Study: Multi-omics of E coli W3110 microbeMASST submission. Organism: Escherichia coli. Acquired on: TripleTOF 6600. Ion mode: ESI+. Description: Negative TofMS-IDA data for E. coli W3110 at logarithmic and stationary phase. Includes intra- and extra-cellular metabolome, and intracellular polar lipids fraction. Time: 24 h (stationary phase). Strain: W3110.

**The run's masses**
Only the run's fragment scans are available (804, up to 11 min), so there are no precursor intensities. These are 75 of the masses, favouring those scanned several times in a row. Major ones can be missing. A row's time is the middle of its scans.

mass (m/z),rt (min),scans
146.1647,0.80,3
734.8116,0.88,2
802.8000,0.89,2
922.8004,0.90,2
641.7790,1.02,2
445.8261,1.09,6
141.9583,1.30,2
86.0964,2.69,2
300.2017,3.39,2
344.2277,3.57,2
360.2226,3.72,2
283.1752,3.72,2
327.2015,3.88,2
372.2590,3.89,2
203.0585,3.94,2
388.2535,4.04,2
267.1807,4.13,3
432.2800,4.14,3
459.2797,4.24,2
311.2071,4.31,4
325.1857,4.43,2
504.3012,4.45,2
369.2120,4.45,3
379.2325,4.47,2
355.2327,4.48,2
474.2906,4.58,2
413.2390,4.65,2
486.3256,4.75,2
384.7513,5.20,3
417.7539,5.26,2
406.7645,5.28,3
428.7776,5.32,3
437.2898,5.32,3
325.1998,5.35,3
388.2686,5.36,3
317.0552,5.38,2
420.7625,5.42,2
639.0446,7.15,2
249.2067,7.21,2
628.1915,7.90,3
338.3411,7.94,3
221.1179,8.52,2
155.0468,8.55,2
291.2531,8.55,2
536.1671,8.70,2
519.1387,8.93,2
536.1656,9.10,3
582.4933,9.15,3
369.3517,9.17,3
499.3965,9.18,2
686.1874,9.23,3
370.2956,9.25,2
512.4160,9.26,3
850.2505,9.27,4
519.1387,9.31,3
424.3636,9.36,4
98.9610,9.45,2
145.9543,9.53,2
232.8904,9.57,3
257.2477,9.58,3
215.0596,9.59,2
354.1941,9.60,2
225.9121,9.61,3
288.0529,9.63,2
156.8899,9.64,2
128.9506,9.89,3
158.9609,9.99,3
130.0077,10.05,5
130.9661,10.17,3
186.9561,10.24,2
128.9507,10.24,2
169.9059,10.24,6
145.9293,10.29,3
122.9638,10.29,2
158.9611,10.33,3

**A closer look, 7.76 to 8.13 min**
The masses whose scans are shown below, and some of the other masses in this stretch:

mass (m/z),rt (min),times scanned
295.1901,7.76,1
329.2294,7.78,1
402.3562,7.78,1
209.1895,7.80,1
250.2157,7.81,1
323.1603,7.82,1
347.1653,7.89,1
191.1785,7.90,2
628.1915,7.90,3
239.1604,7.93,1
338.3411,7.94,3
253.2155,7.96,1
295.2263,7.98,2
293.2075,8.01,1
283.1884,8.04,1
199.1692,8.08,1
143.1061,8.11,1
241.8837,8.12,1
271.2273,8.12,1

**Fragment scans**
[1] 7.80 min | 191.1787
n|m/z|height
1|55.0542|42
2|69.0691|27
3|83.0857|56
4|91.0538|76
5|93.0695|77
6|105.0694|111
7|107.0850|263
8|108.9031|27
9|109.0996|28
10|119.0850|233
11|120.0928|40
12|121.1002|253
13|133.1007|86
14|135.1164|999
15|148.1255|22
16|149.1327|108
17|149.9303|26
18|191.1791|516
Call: The ion is C14H23+. (p = 1.00)

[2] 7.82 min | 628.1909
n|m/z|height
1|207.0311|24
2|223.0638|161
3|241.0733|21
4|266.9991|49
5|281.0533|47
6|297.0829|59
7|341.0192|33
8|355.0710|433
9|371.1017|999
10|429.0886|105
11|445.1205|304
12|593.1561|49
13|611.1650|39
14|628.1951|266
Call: Likely siloxane background ion. (p = 0.95)

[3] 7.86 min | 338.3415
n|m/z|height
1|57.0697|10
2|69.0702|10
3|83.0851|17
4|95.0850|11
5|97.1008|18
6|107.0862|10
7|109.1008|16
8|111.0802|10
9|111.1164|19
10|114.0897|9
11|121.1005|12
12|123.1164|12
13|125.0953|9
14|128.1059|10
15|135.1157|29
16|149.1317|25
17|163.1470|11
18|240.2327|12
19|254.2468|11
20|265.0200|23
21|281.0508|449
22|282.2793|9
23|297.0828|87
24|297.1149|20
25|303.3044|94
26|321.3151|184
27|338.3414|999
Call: Fragment formulas: 321.3151 C22H41O+, 303.3044 C22H39+, 149.1317 C11H17+, 135.1157 C10H15+, 111.1164 C8H15+, 97.1008 C7H13+. The ion is C22H44NO+.

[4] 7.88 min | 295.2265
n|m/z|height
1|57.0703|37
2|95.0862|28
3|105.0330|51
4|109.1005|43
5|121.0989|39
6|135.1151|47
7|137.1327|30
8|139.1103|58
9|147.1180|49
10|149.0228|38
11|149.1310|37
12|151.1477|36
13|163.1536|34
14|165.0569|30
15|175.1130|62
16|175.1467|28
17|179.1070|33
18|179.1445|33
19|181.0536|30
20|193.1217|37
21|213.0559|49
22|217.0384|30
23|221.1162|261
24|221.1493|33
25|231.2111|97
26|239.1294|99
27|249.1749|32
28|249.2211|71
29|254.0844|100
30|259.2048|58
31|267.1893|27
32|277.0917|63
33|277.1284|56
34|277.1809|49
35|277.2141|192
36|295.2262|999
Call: Fragment formulas: 277.2141 C18H29O2+, 259.2048 C18H27O+, 249.2211 C17H29O+, 231.2111 C17H27+. The ion is C18H31O3+.

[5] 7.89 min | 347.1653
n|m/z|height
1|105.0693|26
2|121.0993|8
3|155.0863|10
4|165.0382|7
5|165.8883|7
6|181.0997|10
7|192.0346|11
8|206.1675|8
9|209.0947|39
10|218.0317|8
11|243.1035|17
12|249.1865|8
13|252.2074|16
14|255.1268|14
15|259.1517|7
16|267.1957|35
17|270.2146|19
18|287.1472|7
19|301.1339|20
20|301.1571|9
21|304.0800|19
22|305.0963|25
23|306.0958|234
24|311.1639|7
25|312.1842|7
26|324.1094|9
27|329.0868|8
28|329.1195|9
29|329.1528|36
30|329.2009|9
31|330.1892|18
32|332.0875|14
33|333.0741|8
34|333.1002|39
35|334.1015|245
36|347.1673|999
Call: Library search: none. No formula scored well. Precursor loses H2O to 329.1528. Fragments with one fitting formula: 105.0693 C8H9+.

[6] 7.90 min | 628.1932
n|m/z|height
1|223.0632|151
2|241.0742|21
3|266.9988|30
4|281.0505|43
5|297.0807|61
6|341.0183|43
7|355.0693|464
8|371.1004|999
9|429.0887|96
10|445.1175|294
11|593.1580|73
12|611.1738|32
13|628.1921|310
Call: Likely siloxane background ion. (p = 0.95)

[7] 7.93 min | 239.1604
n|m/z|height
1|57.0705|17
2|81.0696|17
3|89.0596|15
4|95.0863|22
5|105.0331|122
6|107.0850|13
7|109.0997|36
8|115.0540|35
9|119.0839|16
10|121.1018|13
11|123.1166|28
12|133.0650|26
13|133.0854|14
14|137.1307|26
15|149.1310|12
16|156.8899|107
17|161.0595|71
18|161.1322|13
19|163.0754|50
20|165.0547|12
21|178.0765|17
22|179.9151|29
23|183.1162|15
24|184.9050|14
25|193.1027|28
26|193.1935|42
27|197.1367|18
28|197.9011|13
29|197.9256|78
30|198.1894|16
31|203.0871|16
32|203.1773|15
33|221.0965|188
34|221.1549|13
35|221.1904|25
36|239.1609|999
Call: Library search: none. No formula scored well. Fragments with one fitting formula: 95.0863 C7H11+, 89.0596 C4H9O2+, 57.0705 C4H9+.

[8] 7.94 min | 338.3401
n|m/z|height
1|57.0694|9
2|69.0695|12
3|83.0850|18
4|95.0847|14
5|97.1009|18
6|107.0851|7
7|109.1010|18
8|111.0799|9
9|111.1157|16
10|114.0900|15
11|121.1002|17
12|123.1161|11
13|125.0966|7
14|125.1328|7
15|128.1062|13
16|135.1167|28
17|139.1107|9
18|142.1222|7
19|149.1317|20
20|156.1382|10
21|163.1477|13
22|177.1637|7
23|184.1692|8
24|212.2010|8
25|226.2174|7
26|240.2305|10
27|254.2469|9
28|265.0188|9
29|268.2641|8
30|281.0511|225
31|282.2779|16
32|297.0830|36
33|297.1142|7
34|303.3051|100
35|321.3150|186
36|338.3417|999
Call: Fragment formulas: 321.3150 C22H41O+, 303.3051 C22H39+, 149.1317 C11H17+, 135.1167 C10H15+, 109.1010 C8H13+, 97.1009 C7H13+. The ion is C22H44NO+. (p = 0.99)

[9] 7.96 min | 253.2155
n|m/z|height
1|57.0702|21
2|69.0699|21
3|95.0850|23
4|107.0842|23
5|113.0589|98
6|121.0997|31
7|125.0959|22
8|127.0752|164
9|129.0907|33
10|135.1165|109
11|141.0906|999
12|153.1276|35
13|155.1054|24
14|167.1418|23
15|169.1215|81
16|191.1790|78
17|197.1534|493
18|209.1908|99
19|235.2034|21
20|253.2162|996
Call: Fragments: 197.1534 C12H21O2+, 141.0906 C8H13O2+, 127.0752 C7H11O2+. The ion is C16H29O2+. (p = 0.98)

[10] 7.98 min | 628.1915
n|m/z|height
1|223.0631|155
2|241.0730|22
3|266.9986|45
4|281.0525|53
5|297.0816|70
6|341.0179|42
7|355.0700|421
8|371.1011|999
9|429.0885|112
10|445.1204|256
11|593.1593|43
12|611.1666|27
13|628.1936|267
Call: Likely siloxane background ion. (p = 0.95)

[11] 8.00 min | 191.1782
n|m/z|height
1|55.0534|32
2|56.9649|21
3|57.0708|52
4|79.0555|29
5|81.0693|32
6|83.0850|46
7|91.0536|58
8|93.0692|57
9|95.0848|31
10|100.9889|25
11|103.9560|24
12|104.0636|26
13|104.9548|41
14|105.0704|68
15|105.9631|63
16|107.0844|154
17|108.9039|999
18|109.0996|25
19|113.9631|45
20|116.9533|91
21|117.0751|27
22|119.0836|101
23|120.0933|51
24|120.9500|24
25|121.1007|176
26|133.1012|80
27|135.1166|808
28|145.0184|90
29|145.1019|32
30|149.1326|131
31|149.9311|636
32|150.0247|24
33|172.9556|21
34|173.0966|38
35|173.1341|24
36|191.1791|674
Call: Fragment formulas: 135.1166 C10H15+, 121.1007 C9H13+. The ion is C14H23+.

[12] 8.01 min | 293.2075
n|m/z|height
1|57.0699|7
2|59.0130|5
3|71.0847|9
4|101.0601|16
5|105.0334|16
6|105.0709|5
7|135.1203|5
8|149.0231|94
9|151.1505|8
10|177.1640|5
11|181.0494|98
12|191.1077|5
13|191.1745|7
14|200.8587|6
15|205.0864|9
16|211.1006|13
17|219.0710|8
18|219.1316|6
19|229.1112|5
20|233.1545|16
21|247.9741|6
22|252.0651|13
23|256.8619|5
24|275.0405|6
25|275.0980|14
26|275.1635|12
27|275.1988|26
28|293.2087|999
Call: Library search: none. No formula scored well. Fragments with one fitting formula: 105.0709 C8H9+, 101.0601 C5H9O2+, 71.0847 C5H11+, 59.0130 C2H3O2+, 57.0699 C4H9+.

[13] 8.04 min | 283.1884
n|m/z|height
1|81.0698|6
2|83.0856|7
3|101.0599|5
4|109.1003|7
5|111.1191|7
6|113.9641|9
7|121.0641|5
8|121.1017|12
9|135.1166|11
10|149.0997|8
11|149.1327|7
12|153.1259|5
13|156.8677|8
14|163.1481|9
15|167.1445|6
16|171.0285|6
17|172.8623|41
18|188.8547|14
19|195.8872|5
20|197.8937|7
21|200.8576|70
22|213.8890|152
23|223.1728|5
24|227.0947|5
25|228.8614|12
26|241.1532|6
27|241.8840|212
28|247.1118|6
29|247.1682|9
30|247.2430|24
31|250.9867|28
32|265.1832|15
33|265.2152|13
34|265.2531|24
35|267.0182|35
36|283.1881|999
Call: Ion formula probably C16H27O4+. This spectrum alone may not be enough to confirm it.

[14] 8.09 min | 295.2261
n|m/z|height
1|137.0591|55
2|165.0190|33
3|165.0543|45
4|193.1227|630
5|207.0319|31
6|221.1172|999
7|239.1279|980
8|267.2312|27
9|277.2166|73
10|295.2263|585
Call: Ion formula probably C18H31O3+. This ion alone may not settle the call. Much of the strong signal is not assigned to this ion.

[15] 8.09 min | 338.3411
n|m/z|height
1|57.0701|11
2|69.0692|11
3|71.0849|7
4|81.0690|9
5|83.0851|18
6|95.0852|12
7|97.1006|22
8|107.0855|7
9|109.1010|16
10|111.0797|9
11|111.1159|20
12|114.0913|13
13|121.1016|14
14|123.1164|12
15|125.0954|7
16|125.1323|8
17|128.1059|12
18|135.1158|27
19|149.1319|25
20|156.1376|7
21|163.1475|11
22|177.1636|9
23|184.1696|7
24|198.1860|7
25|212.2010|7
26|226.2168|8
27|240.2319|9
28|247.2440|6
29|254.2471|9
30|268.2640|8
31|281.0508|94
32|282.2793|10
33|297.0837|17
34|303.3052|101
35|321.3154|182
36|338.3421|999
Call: Fragment formulas: 321.3154 C22H41O+, 303.3052 C22H39+, 149.1319 C11H17+, 135.1158 C10H15+. The ion is C22H44NO+. (p = 1.00) Class: Fatty Acyls.

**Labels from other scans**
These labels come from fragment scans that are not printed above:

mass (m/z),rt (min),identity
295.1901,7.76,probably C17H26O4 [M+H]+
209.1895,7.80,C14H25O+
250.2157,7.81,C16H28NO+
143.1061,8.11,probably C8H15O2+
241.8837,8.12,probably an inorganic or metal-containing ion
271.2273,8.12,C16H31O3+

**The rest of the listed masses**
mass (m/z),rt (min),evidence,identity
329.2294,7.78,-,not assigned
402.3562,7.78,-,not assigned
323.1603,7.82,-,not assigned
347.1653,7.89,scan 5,not assigned
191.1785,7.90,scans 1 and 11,C14H23+
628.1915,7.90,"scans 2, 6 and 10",probably a siloxane background ion
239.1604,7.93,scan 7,not assigned
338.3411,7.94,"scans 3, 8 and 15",probably C22H44NO+
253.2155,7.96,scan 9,C16H29O2+
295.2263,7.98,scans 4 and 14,probably C18H31O3+
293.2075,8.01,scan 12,not assigned
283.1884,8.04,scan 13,tentatively C16H27O4+
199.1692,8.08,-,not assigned